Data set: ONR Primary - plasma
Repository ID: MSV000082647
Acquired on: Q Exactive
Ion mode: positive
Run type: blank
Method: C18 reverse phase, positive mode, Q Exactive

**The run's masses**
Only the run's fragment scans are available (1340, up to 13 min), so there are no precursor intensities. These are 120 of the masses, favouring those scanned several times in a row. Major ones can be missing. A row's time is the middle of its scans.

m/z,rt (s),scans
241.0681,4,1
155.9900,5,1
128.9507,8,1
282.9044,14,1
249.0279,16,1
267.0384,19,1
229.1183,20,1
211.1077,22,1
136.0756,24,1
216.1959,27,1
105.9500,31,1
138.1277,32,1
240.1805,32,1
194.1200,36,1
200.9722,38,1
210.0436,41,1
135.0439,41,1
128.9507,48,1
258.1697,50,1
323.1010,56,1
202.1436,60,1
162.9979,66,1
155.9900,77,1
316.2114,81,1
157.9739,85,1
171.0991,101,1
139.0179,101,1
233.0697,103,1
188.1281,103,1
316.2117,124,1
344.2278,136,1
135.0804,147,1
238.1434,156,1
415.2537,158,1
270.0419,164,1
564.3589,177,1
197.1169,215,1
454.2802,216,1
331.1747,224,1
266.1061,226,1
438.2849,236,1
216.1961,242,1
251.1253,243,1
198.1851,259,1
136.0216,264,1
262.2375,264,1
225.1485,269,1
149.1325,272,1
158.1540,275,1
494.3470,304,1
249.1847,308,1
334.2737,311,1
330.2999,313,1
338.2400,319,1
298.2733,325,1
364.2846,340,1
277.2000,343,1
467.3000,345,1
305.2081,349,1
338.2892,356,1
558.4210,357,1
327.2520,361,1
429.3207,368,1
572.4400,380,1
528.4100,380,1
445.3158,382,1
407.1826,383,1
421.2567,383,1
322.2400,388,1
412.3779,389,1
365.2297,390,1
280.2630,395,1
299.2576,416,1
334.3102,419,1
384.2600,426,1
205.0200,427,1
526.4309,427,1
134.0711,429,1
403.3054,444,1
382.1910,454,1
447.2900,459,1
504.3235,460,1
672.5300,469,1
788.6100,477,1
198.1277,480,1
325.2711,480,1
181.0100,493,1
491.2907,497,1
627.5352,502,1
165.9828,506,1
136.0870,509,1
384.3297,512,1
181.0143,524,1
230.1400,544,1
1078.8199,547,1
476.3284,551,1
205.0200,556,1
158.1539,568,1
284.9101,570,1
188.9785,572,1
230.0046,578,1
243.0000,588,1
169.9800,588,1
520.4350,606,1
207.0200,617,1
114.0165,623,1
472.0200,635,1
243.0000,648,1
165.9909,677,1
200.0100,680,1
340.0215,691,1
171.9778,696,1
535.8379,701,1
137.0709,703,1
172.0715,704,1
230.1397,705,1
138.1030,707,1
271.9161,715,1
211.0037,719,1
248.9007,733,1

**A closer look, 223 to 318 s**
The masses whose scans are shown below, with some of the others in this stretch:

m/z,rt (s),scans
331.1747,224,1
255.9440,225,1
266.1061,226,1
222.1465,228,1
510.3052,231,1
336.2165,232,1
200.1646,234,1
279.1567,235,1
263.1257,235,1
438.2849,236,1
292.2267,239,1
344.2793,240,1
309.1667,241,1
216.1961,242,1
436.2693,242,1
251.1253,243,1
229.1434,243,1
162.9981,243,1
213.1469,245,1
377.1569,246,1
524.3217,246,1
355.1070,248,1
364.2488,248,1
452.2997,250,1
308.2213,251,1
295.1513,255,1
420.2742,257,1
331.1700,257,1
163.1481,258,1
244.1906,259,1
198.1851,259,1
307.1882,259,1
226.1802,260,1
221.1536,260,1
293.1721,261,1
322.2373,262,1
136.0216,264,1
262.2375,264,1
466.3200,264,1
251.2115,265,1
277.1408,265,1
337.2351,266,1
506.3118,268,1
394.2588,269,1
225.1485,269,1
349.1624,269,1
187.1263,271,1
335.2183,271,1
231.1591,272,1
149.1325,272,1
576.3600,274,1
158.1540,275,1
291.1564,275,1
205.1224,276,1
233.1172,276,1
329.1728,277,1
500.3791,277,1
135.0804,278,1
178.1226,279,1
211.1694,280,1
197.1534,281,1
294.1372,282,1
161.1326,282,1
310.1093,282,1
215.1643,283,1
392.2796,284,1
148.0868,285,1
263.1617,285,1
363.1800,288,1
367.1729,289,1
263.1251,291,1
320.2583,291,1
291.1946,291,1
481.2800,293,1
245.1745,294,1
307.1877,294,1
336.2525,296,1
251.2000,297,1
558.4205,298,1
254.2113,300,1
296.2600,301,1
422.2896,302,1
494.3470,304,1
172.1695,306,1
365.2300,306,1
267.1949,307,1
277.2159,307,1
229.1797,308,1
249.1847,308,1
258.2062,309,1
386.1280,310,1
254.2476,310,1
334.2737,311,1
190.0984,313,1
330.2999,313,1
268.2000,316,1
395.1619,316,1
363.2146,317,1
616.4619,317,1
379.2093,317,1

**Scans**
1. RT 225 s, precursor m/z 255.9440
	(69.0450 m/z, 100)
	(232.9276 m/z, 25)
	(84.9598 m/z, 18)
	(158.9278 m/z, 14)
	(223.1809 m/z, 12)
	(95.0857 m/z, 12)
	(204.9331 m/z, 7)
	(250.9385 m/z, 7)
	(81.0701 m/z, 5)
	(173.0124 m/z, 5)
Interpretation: Tentative composition C6H5Cl3N3O2+. Estimated probability 0.79.
Assigned peaks:
  158.9278: C2H2Cl3N2+ (loss of C4H3NO2)
  84.9598: CH3Cl2+ (loss of C5H2ClN3O2)
  69.0450: C3H5N2+ (loss of C3Cl3NO2)

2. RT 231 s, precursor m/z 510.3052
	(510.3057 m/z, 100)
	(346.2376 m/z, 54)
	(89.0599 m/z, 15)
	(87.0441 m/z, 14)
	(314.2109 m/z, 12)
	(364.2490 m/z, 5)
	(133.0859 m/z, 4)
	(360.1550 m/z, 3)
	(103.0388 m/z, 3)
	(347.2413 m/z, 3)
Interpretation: Candidate ion formulas, none certain: C27H44NO8+ 0.79. If C27H44NO8+: fragment formulas: 364.2490 C21H34NO4+, 346.2376 C21H32NO3+, 314.2109 C20H28NO2+, 103.0388 C4H7O3+, 87.0441 C4H7O2+. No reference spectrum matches.

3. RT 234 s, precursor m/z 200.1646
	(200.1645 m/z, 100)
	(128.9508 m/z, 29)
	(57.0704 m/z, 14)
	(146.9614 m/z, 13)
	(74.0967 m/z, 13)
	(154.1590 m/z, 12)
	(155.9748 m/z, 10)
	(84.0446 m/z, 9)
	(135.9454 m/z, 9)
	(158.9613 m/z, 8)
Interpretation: Tentative composition C11H22NO2+. The call may need more than this one scan.

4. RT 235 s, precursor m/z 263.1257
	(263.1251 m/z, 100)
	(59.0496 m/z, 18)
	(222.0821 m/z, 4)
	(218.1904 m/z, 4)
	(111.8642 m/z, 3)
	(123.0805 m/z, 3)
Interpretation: Small ions: 123.0805 C8H11O+, 59.0496 C3H7O+. Formula: undetermined. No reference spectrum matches.

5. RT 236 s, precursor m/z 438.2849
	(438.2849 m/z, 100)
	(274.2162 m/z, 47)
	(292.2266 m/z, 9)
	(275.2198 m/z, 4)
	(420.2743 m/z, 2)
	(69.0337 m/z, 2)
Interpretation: Tentative composition C24H40NO6+. Estimated probability 0.57.
Assigned peaks:
  438.2849: C24H40NO6+ precursor
  420.2743: C24H38NO5+ (loss of H2O)
  292.2266: C18H30NO2+ (loss of C6H10O4)
  274.2162: C18H28NO+ (loss of C6H12O5)

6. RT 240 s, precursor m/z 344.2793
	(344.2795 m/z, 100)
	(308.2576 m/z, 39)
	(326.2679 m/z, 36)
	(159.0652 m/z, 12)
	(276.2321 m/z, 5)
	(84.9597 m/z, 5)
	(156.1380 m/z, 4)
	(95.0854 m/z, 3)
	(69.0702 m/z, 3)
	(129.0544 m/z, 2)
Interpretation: The ion is C19H38NO4+. Estimated probability 1.00.
Assigned peaks:
  344.2795: C19H38NO4+ precursor
  326.2679: C19H36NO3+ (loss of H2O)
  308.2576: C19H34NO2+ (loss of 2 H2O)
  276.2321: C18H30NO+
  159.0652: C7H11O4+ (loss of C12H27N)
  156.1380: C9H18NO+ (loss of C10H20O3)
  129.0544: C6H9O3+
  95.0854: C7H11+
  69.0702: C5H9+

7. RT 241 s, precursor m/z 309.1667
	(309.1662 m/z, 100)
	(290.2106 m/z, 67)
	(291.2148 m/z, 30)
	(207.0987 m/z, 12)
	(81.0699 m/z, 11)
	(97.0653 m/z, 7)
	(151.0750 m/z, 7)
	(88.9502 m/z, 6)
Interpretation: Small ions: 97.0653 C6H9O+, 81.0699 C6H9+. Formula: undetermined. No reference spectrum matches.

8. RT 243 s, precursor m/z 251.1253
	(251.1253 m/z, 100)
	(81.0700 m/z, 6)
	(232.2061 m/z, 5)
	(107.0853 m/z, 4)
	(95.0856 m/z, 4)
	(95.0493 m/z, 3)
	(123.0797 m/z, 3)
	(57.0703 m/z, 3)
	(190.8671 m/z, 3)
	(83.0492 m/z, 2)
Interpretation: Probably FA 12:2;O2, C12H20O4, as [M+Na]+. This ion alone may not settle the call. Estimated probability 0.70.
Assigned peaks:
  251.1253: C12H20NaO4+ precursor
  123.0797: C8H11O+ (loss of C4H9NaO3)
  107.0853: C8H11+ (loss of C4H9NaO4)
  95.0856: C7H11+ (loss of C5H9NaO4)
  95.0493: C6H7O+ (loss of C6H13NaO3)
  83.0492: C5H7O+ (loss of C7H13NaO3)
  81.0700: C6H9+ (loss of C6H11NaO4)
  57.0703: C4H9+ (loss of C8H11NaO4)

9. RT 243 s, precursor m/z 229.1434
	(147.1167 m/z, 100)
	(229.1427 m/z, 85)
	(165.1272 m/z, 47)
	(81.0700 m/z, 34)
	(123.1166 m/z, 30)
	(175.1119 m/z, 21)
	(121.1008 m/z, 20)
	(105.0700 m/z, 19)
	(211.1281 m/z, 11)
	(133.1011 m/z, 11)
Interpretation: Elutes with scan 8, and the two masses fit one molecule, C12H20O4, as [M+Na]+ there and [M+H]+ here. [M+H]+ of C12H20O4. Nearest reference: FA 12:2;O2; the fit is partial. Compound class: fatty acid.
Assigned peaks:
  229.1427: C12H21O4+ precursor
  175.1119: C12H15O+ (loss of 3 H2O)
  165.1272: C11H17O+ (loss of CH2O2 + H2O)
  147.1167: C11H15+
  133.1011: C10H13+
  123.1166: C9H15+ (loss of C3H6O4)
  121.1008: C9H13+ (loss of C3H8O4)
  105.0700: C8H9+
  81.0700: C6H9+ (loss of C6H12O4)

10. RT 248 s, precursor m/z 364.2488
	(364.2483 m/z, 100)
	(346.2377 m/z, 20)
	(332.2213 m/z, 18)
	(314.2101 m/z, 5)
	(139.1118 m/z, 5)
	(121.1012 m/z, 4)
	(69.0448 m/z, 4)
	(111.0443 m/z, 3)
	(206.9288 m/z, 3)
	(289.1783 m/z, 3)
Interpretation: Ion C21H34NO4+, likely [M+H]+ of C21H33NO4; structure open. Estimated probability 0.91. Class: Prenol lipids.
Assigned peaks:
  364.2483: C21H34NO4+ precursor
  346.2377: C21H32NO3+ (loss of H2O)
  332.2213: C20H30NO3+ (loss of CH4O)
  314.2101: C20H28NO2+
  139.1118: C9H15O+
  121.1012: C9H13+
  111.0443: C6H7O2+
Chance of each structure for C21H33NO4 [M+H]+:
  CCN1CC2CCC(OC)C34C2CC(C13)C1(O)CC(O)C2CC4C1C2O (in silico) (6%)
  COC1CC2(O)C3CC4C5(C)CCC(O)C4(C4CC1C(O)C42)C3N(C)C5 (in silico) (5%)
  not listed (89%)

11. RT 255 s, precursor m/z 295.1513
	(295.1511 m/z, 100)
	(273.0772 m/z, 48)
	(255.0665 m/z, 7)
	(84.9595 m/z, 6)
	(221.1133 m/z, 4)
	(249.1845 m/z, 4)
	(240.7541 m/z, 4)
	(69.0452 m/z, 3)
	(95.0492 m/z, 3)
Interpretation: Tentative composition C14H24NaO5+. This ion alone may not settle the call.

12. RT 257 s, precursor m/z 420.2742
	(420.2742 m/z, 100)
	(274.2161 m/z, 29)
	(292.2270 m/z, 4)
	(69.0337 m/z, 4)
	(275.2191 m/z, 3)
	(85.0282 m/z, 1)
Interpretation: Tentative composition C24H38NO5+. A better scan would help confirm this. Estimated probability 0.88.
Assigned peaks:
  420.2742: C24H38NO5+ precursor
  292.2270: C18H30NO2+ (loss of C6H8O3)
  274.2161: C18H28NO+ (loss of C6H10O4)
  85.0282: C4H5O2+
  69.0337: C4H5O+

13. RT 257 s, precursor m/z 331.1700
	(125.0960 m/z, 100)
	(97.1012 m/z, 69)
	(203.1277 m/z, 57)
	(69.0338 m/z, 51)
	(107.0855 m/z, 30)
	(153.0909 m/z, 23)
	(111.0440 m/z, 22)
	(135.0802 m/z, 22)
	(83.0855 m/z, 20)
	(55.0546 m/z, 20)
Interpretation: Small ions: 111.0440 C6H7O2+, 107.0855 C8H11+, 97.1012 C7H13+, 83.0855 C6H11+, 69.0338 C4H5O+, 55.0546 C4H7+. Formula: undetermined. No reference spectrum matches.

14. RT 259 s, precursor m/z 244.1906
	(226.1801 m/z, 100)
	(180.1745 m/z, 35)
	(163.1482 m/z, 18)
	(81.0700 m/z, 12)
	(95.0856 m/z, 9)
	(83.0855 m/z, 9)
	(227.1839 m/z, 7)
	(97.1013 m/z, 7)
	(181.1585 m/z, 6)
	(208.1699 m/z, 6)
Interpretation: Ion C13H26NO3+, likely [M+H]+ of C13H25NO3; structure open. Estimated probability 0.99. Class: Fatty Acyls.
Assigned peaks:
  226.1801: C13H24NO2+ (loss of H2O)
  208.1699: C13H22NO+ (loss of 2 H2O)
  181.1585: C12H21O+ (loss of CH5NO2)
  180.1745: C12H22N+ (loss of CH2O2 + H2O)
  163.1482: C12H19+
  97.1013: C7H13+ (loss of C6H13NO3)
  95.0856: C7H11+ (loss of C6H15NO3)
  83.0855: C6H11+ (loss of C7H15NO3)
  81.0700: C6H9+ (loss of C7H17NO3)
Chance of each structure for C13H25NO3 [M+H]+:
  13-amino-13-oxotridecanoic acid, NC(=O)CCCCCCCCCCCC(=O)O (in silico) (21%)
  not listed (79%)

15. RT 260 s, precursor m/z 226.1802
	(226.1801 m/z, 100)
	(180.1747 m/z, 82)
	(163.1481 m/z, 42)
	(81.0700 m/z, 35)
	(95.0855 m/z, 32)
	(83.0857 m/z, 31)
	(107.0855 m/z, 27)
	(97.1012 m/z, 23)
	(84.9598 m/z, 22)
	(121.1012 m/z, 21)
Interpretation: Appears at about the same time as scan 14, and the two masses fit one molecule, C13H25NO3, as [M+H]+ there and [M+H-H2O]+ here. So this ion is probably C13H24NO2+.
Assigned peaks:
  226.1801: C13H24NO2+ precursor
  180.1747: C12H22N+ (loss of CH2O2)
  163.1481: C12H19+ (loss of CH5NO2)
  121.1012: C9H13+ (loss of C4H11NO2)
  107.0855: C8H11+ (loss of C5H13NO2)
  97.1012: C7H13+ (loss of C6H11NO2)
  95.0855: C7H11+ (loss of C6H13NO2)
  83.0857: C6H11+ (loss of C7H13NO2)
  81.0700: C6H9+ (loss of C7H15NO2)

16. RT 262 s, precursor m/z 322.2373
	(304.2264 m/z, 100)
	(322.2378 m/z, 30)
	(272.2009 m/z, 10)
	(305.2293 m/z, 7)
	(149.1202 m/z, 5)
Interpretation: Ion C19H32NO3+, likely [M+H]+ of C19H31NO3; structure open. Estimated probability 0.99.
Assigned peaks:
  322.2378: C19H32NO3+ precursor
  304.2264: C19H30NO2+ (loss of H2O)
  272.2009: C18H26NO+

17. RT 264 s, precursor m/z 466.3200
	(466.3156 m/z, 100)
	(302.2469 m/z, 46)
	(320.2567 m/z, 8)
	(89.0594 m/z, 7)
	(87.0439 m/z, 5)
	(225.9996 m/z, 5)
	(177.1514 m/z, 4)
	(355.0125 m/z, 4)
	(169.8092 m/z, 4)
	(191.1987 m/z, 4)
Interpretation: Small ions: 89.0594 C4H9O2+, 87.0439 C4H7O2+. Candidate ion formulas, none certain: C23H48NO6S+ 0.12. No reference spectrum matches.

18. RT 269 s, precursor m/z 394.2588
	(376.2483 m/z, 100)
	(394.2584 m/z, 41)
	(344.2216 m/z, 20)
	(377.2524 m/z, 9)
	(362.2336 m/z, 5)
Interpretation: Ion C22H36NO5+, likely [M+H]+ of C22H35NO5; structure open. Estimated probability 0.99. Class: Prenol lipids.
Assigned peaks:
  394.2584: C22H36NO5+ precursor
  376.2483: C22H34NO4+ (loss of H2O)
  362.2336: C21H32NO4+ (loss of CH4O)
  344.2216: C21H30NO3+

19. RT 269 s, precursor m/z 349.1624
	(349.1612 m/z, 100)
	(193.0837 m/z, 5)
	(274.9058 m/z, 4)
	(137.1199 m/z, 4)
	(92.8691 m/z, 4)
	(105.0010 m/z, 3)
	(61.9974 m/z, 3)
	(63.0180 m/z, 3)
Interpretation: [M+Na]+ of C17H26O6; best candidate, uncertain: C=CC(=O)OCC1(CC)COC(C(C)(C)COC(=O)C=C)OC1.

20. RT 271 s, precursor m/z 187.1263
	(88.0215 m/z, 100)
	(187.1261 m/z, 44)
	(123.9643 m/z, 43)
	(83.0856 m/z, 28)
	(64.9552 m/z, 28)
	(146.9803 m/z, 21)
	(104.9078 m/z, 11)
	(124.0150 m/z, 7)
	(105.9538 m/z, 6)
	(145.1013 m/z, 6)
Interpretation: [M+H]+ of C9H18N2S, probably 3-cyclohexyl-1,1-dimethylthiourea, CN(C)C(=S)NC1CCCCC1. A better scan would help confirm this. Estimated probability 0.73.
Assigned peaks:
  187.1261: C9H19N2S+ precursor
  88.0215: C3H6NS+ (loss of C6H13N)
  83.0856: C6H11+ (loss of C3H8N2S)
Chance of each structure for C9H18N2S [M+H]+:
  3-cyclohexyl-1,1-dimethylthiourea, CN(C)C(=S)NC1CCCCC1 (73%)
  not listed (27%)

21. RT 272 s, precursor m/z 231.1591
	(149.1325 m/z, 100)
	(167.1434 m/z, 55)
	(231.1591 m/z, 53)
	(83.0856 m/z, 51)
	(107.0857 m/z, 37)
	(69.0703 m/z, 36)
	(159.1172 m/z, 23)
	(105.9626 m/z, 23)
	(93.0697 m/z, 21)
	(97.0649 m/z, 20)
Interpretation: Level 2: Dodecanedioic acid | C12H22O4 | [M+H]+ | O=C(O)CCCCCCCCCCC(=O)O Branching and double-bond position are not determined by this spectrum. Belongs to Lipids and lipid-like molecules / Fatty Acyls.
Assigned peaks:
  231.1591: C12H23O4+ precursor
  167.1434: C11H19O+ (loss of CH2O2 + H2O)
  159.1172: C12H15+
  149.1325: C11H17+
  107.0857: C8H11+
  97.0649: C6H9O+ (loss of C6H14O3)
  93.0697: C7H9+
  83.0856: C6H11+ (loss of C6H12O4)
  69.0703: C5H9+ (loss of C7H14O4)

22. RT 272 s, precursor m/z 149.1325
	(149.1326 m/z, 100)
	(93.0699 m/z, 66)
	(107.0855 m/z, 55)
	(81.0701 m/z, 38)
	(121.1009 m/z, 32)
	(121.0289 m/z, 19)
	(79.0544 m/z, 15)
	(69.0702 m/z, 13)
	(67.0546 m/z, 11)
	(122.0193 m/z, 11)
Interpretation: The ion is C11H17+. Possibly formed in the source. Estimated probability 1.00.
Assigned peaks:
  149.1326: C11H17+ precursor
  121.1009: C9H13+ (loss of C2H4)
  107.0855: C8H11+ (loss of C3H6)
  93.0699: C7H9+ (loss of C4H8)
  81.0701: C6H9+ (loss of C5H8)
  79.0544: C6H7+ (loss of C5H10)
  69.0702: C5H9+ (loss of C6H8)
  67.0546: C5H7+ (loss of C6H10)

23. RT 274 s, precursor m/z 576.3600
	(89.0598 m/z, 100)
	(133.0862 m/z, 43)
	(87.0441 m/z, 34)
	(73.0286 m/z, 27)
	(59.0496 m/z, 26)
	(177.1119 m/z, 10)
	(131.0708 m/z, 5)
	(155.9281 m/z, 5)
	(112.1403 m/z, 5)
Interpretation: Small ions: 133.0862 C6H13O3+, 131.0708 C6H11O3+, 89.0598 C4H9O2+, 87.0441 C4H7O2+, 73.0286 C3H5O2+, 59.0496 C3H7O+. Candidate ion formulas, none certain: C25H54NO13+ 0.26. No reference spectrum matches.

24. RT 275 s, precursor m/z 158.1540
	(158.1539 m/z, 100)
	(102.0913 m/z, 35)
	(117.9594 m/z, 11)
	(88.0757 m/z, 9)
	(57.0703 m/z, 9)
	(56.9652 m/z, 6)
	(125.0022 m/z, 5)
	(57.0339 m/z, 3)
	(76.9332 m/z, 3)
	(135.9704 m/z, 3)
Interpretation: Ion C9H20NO+, likely [M+H]+ of C9H19NO; structure open. A better scan would help confirm this. Estimated probability 0.76.
Assigned peaks:
  158.1539: C9H20NO+ precursor
  102.0913: C5H12NO+ (loss of C4H8)
  88.0757: C4H10NO+ (loss of C5H10)
  57.0703: C4H9+ (loss of C5H11NO)
  57.0339: C3H5O+ (loss of C6H15N)
Chance of each structure for C9H19NO [M+H]+:
  Nonanamide, CCCCCCCCC(N)=O (29%)
  N-butylpentanamide, CCCCNC(=O)CCCC (14%)
  not listed (57%)

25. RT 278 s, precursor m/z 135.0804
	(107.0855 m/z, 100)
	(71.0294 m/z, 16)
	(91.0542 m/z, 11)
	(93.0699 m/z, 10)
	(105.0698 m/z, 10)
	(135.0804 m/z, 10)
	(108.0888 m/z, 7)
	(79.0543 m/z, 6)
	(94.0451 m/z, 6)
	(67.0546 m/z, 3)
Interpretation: Ion C9H11O+, likely [M+H]+ of C9H10O; structure open. Estimated probability 0.86. Class: Benzene and substituted derivatives.
Assigned peaks:
  135.0804: C9H11O+ precursor
  107.0855: C8H11+ (loss of CO)
  105.0698: C8H9+ (loss of CH2O)
  93.0699: C7H9+ (loss of C2H2O)
  91.0542: C7H7+ (loss of C2H4O)
  79.0543: C6H7+ (loss of C3H4O)
Chance of each structure for C9H10O [M+H]+:
  3,4-Dimethylbenzaldehyde, Cc1ccc(C=O)cc1C (15%)
  2,4-Dimethylbenzaldehyde, Cc1ccc(C=O)c(C)c1 (7%)
  3,5-Dimethylbenzaldehyde, Cc1cc(C)cc(C=O)c1 (4%)
  not listed (74%)

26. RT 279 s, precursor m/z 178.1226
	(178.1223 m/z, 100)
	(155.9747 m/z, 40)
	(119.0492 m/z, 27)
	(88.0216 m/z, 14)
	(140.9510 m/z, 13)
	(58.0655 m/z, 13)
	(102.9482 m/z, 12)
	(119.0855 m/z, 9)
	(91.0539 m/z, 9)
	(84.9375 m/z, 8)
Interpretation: Ion C11H16NO+, likely [M+H]+ of C11H15NO; structure open.

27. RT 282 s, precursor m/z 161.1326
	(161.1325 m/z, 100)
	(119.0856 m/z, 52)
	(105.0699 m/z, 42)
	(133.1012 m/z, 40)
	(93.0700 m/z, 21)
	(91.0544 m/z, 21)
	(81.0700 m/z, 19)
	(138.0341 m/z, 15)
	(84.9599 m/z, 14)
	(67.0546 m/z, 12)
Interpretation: The ion is C12H17+. Estimated probability 0.99.
Assigned peaks:
  161.1325: C12H17+ precursor
  133.1012: C10H13+ (loss of C2H4)
  119.0856: C9H11+ (loss of C3H6)
  105.0699: C8H9+ (loss of C4H8)
  93.0700: C7H9+ (loss of C5H8)
  91.0544: C7H7+ (loss of C5H10)
  81.0700: C6H9+ (loss of C6H8)
  67.0546: C5H7+ (loss of C7H10)

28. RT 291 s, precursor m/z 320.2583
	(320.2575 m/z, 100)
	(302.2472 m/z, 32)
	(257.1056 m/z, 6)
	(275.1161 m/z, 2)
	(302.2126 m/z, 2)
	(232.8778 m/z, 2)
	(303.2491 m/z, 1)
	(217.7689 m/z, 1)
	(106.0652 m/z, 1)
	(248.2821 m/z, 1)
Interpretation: The ion is C20H34NO2+. Estimated probability 1.00.
Assigned peaks:
  320.2575: C20H34NO2+ precursor
  302.2472: C20H32NO+ (loss of H2O)
  106.0652: C7H8N+

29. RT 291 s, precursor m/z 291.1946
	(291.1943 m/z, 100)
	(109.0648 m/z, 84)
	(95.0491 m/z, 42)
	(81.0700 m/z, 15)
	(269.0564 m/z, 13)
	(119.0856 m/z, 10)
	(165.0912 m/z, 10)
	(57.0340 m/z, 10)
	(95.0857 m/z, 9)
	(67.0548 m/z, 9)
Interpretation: The ion is C18H27O3+. Estimated probability 0.97.
Assigned peaks:
  291.1943: C18H27O3+ precursor
  165.0912: C10H13O2+ (loss of C8H14O)
  119.0856: C9H11+ (loss of C9H16O3)
  109.0648: C7H9O+ (loss of C11H18O2)
  95.0857: C7H11+ (loss of C11H16O3)
  95.0491: C6H7O+ (loss of C12H20O2)
  81.0700: C6H9+
  67.0548: C5H7+
  57.0340: C3H5O+
Chance of each structure for C18H26O3 [M+H]+:
  CC12CC(O)C3C4CCC(=O)C=C4CCC3C1CCC2O (12%)
  CC12CCC(=O)C=C1CCC1C2OCC2(C)C(O)CCC12 (10%)
  CCC1C2CCC3=CC(=O)CCC3C2CCC1(C)C(=O)O (8%)
  CC12CCC3C4CCC(=O)C=C4CCC3C1CC(O)C2O (in silico) (4%)
  not listed (66%)

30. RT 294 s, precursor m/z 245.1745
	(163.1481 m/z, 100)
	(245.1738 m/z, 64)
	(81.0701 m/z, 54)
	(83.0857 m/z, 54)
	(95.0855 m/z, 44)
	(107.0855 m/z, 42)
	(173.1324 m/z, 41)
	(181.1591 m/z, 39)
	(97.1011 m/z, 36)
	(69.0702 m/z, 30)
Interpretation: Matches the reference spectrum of Brassylic acid. Formula C13H24O4, ion [M+H]+, structure O=C(O)CCCCCCCCCCCC(=O)O. Shorthand FA 13:1;O2. Chain isomers are possible. Class: Fatty Acyls.
Assigned peaks:
  245.1738: C13H25O4+ precursor
  181.1591: C12H21O+ (loss of CH2O2 + H2O)
  173.1324: C13H17+
  163.1481: C12H19+
  107.0855: C8H11+
  97.1011: C7H13+ (loss of C6H12O4)
  95.0855: C7H11+ (loss of C6H14O4)
  83.0857: C6H11+ (loss of C7H14O4)
  81.0701: C6H9+ (loss of C7H16O4)
  69.0702: C5H9+ (loss of C8H16O4)

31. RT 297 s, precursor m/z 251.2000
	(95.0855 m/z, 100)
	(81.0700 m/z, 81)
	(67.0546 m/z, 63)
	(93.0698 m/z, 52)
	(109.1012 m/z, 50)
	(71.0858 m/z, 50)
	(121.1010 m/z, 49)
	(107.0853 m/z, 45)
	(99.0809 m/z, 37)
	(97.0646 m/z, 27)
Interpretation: The ion is C16H27O2+. Estimated probability 1.00.
Assigned peaks:
  121.1010: C9H13+ (loss of C7H14O2)
  109.1012: C8H13+ (loss of C8H14O2)
  107.0853: C8H11+ (loss of C8H16O2)
  99.0809: C6H11O+ (loss of C10H16O)
  97.0646: C6H9O+ (loss of C10H18O)
  95.0855: C7H11+ (loss of C9H16O2)
  93.0698: C7H9+ (loss of C9H18O2)
  81.0700: C6H9+ (loss of C10H18O2)
  71.0858: C5H11+ (loss of C11H16O2)
  67.0546: C5H7+ (loss of C11H20O2)

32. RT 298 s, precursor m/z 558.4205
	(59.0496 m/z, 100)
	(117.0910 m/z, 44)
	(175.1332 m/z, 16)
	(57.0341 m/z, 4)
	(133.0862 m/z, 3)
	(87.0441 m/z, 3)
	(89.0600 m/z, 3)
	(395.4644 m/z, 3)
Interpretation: C27H56O10, seen as [M+NH4]+; assigned to PPG (9), CC(O)COC(C)COC(C)COC(C)COC(C)COC(C)COC(C)COC(C)COC(C)CO. Estimated probability 0.97. Class: Organooxygen compounds.
Assigned peaks:
  175.1332: C9H19O3+
  117.0910: C6H13O2+
  59.0496: C3H7O+
  57.0341: C3H5O+
Chance of each structure for C27H56O10 [M+NH4]+:
  PPG (9), CC(O)COC(C)COC(C)COC(C)COC(C)COC(C)COC(C)COC(C)COC(C)CO (97%)
  not listed (3%)

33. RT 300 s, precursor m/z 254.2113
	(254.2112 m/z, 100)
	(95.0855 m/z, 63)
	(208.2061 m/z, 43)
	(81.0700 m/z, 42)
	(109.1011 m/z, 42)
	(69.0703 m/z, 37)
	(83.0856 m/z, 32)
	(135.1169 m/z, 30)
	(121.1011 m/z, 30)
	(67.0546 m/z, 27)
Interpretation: The ion is C15H28NO2+. Estimated probability 1.00.
Assigned peaks:
  254.2112: C15H28NO2+ precursor
  208.2061: C14H26N+ (loss of CH2O2)
  135.1169: C10H15+ (loss of C5H13NO2)
  121.1011: C9H13+ (loss of C6H15NO2)
  109.1011: C8H13+ (loss of C7H15NO2)
  95.0855: C7H11+ (loss of C8H17NO2)
  83.0856: C6H11+ (loss of C9H17NO2)
  81.0700: C6H9+ (loss of C9H19NO2)
  69.0703: C5H9+ (loss of C10H19NO2)
  67.0546: C5H7+ (loss of C10H21NO2)

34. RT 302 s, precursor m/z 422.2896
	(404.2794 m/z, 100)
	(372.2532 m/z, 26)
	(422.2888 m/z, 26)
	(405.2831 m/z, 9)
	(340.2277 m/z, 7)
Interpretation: Ion C24H40NO5+, likely [M+H]+ of C24H39NO5; structure open. Estimated probability 0.99. Class: Prenol lipids.
Assigned peaks:
  422.2888: C24H40NO5+ precursor
  404.2794: C24H38NO4+ (loss of H2O)
  372.2532: C23H34NO3+
  340.2277: C22H30NO2+

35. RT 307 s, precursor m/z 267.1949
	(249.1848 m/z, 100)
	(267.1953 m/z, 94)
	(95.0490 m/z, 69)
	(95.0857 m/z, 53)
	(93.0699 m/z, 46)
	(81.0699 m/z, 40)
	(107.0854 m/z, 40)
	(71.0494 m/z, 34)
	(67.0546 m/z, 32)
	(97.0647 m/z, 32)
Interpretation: The ion is C16H27O3+. Estimated probability 1.00.
Assigned peaks:
  267.1953: C16H27O3+ precursor
  249.1848: C16H25O2+ (loss of H2O)
  107.0854: C8H11+ (loss of C8H16O3)
  97.0647: C6H9O+ (loss of C10H18O2)
  95.0857: C7H11+ (loss of C9H16O3)
  95.0490: C6H7O+ (loss of C10H20O2)
  93.0699: C7H9+ (loss of C9H18O3)
  81.0699: C6H9+ (loss of C10H18O3)
  71.0494: C4H7O+ (loss of C12H20O2)
  67.0546: C5H7+

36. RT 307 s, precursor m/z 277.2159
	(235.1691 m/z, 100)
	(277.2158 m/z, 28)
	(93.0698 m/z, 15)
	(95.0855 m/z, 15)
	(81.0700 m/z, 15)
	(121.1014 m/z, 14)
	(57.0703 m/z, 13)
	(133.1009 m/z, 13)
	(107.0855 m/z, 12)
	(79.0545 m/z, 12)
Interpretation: The ion is C18H29O2+. Estimated probability 1.00.
Assigned peaks:
  277.2158: C18H29O2+ precursor
  235.1691: C15H23O2+ (loss of C3H6)
  133.1009: C10H13+ (loss of C8H16O2)
  121.1014: C9H13+ (loss of C9H16O2)
  107.0855: C8H11+ (loss of C10H18O2)
  95.0855: C7H11+ (loss of C11H18O2)
  93.0698: C7H9+ (loss of C11H20O2)
  81.0700: C6H9+ (loss of C12H20O2)
  79.0545: C6H7+ (loss of C12H22O2)
  57.0703: C4H9+

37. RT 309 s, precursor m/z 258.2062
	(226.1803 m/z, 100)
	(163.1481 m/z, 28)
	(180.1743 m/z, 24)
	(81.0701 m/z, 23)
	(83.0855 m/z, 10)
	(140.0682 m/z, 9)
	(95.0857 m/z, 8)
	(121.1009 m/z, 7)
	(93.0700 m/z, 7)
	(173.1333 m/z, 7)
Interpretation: Ion C14H28NO3+, likely [M+H]+ of C14H27NO3; structure open. Estimated probability 0.96.
Assigned peaks:
  226.1803: C13H24NO2+ (loss of CH4O)
  180.1743: C12H22N+ (loss of C2H6O3)
  173.1333: C13H17+
  163.1481: C12H19+
  121.1009: C9H13+
  95.0857: C7H11+ (loss of C7H17NO3)
  93.0700: C7H9+
  83.0855: C6H11+ (loss of C8H17NO3)
  81.0701: C6H9+ (loss of C8H19NO3)

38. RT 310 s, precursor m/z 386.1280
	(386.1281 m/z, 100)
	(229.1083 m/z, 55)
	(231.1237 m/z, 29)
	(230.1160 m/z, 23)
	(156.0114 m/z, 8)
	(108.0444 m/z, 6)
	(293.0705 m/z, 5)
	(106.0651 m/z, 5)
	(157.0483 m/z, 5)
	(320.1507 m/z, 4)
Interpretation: Level 3: related to the [M+H]+ ion of Sulfapyrazole, Cc1cc(NS(=O)(=O)c2ccc(N)cc2)n(-c2ccccc2)n1, with +C2H3NO (+57.0215 Da). Formula C18H19N5O3S, [M+H]+. Treat the relationship as a lead only.
Assigned peaks:
  386.1281: C18H20N5O3S+ precursor
  293.0705: C12H13N4O3S+ (loss of C6H7N)
  231.1237: C12H15N4O+ (loss of C6H5NO2S)
  230.1160: C12H14N4O+•
  229.1083: C12H13N4O+ (loss of C6H7NO2S)
  156.0114: C6H6NO2S+
  108.0444: C6H6NO+
  106.0651: C7H8N+

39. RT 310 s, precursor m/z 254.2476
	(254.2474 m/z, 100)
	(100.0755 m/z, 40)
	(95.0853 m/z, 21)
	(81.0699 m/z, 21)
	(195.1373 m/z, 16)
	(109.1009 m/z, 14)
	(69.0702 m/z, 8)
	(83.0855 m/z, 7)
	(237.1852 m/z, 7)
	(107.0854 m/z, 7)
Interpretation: The ion is C16H32NO+. Estimated probability 0.98.
Assigned peaks:
  254.2474: C16H32NO+ precursor
  109.1009: C8H13+ (loss of C8H19NO)
  107.0854: C8H11+
  100.0755: C5H10NO+ (loss of C11H22)
  95.0853: C7H11+ (loss of C9H21NO)
  83.0855: C6H11+ (loss of C10H21NO)
  81.0699: C6H9+ (loss of C10H23NO)
  69.0702: C5H9+ (loss of C11H23NO)

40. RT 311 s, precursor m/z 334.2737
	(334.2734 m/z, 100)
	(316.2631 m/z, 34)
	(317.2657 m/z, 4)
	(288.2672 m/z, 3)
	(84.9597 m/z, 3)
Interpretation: The ion is C21H36NO2+. Estimated probability 1.00.
Assigned peaks:
  334.2734: C21H36NO2+ precursor
  316.2631: C21H34NO+ (loss of H2O)
  288.2672: C20H34N+ (loss of CH2O2)

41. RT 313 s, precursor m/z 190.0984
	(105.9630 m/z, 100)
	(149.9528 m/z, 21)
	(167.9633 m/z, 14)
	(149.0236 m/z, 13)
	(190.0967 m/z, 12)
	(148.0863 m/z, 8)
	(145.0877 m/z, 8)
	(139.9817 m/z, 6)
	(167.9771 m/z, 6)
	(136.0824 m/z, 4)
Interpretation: Tentative composition C10H12N3O+. The call may need more than this one scan. Some main peaks are unassigned, so the spectrum may be mixed.

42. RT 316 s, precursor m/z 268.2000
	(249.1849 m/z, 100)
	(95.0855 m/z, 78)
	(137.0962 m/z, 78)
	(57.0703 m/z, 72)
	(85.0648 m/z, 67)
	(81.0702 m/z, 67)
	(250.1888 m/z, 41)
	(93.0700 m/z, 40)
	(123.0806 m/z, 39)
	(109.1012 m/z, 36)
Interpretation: Small ions: 109.1012 C8H13+, 95.0855 C7H11+, 85.0648 C5H9O+, 57.0703 C4H9+. Formula: undetermined. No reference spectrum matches.

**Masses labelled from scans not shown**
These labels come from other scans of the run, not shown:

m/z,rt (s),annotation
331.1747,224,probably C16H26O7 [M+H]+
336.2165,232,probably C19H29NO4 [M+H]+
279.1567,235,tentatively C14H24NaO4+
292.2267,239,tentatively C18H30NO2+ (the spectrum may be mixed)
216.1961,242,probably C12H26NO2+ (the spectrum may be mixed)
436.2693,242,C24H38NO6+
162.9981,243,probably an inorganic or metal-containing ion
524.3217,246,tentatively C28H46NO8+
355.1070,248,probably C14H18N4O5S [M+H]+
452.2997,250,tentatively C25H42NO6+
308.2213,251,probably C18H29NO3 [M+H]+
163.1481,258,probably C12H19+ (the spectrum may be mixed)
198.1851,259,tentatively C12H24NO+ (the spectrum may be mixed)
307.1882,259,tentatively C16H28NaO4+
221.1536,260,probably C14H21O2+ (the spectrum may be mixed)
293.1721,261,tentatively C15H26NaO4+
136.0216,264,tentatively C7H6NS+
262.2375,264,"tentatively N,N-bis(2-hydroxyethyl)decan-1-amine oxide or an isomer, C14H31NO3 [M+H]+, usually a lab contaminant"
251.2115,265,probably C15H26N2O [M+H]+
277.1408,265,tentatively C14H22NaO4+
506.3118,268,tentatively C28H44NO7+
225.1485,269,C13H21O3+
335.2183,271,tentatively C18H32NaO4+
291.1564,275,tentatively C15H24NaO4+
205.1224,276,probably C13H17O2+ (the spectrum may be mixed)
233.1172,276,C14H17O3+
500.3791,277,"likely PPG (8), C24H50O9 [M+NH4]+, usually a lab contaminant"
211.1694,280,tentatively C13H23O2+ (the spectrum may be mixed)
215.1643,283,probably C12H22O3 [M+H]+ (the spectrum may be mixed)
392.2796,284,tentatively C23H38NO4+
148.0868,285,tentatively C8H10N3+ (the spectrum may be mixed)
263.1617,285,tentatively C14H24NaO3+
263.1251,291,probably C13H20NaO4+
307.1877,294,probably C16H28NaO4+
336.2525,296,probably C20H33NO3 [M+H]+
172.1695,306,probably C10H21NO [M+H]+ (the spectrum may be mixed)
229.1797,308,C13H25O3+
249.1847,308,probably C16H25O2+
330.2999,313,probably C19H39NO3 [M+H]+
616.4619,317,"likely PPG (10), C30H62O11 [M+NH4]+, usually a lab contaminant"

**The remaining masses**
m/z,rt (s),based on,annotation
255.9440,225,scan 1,tentatively C6H5Cl3N3O2+
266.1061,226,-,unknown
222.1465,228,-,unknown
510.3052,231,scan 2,unknown
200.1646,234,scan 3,tentatively C11H22NO2+
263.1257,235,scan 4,unknown
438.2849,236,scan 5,tentatively C24H40NO6+
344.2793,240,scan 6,C19H38NO4+
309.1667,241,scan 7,unknown
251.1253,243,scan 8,"likely FA 12:2;O2, C12H20O4 [M+Na]+"
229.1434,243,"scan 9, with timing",probably [M+H]+ of the molecule that gives 251.1253 (likely FA 12:2;O2)
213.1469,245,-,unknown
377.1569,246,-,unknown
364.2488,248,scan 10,probably C21H33NO4 [M+H]+
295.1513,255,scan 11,tentatively C14H24NaO5+
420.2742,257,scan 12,tentatively C24H38NO5+
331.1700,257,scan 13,unknown
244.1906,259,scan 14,probably C13H25NO3 [M+H]+
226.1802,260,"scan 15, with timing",probably [M+H-H2O]+ of the molecule that gives 244.1906 (C13H25NO3)
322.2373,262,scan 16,probably C19H31NO3 [M+H]+
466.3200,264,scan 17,unknown
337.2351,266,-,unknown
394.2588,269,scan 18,probably C22H35NO5 [M+H]+
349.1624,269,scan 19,"tentatively C=CC(=O)OCC1(CC)COC(C(C)(C)COC(=O)C=C)OC1, C17H26O6 [M+Na]+"
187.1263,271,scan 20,"likely 3-cyclohexyl-1,1-dimethylthiourea, C9H18N2S [M+H]+"
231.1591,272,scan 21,"putatively Dodecanedioic acid or an isomer, C12H22O4 [M+H]+"
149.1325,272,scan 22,C11H17+
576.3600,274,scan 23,unknown
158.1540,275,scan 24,probably C9H19NO [M+H]+
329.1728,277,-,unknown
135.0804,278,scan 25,probably C9H10O [M+H]+
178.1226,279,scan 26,probably C11H15NO [M+H]+
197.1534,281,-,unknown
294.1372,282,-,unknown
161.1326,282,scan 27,C12H17+
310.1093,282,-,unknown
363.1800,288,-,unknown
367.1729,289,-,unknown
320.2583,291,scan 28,C20H34NO2+
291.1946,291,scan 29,C18H27O3+
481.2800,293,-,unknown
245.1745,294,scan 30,"putatively Brassylic acid or an isomer, C13H24O4 [M+H]+, usually a lab contaminant"
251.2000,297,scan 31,C16H27O2+
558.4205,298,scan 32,"PPG (9), C27H56O10 [M+NH4]+, usually a lab contaminant"
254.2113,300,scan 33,C15H28NO2+
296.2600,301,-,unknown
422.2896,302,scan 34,probably C24H39NO5 [M+H]+
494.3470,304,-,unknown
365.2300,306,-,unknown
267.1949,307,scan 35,C16H27O3+
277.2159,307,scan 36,C18H29O2+
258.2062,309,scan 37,probably C14H27NO3 [M+H]+
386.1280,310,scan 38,probably C18H19N5O3S [M+H]+
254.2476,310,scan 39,C16H32NO+
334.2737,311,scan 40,C21H36NO2+
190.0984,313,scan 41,tentatively C10H12N3O+ (the spectrum may be mixed)
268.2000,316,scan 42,unknown
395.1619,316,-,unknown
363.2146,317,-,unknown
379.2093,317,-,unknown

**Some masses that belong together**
- At 243 s, 2 masses probably come from one molecule, likely FA 12:2;O2 (C12H20O4): 251.1253 [M+Na]+ and 229.1434 [M+H]+.
- At 259 s, 2 masses probably come from one molecule, C13H25NO3: 244.1906 [M+H]+ and 226.1802 [M+H-H2O]+.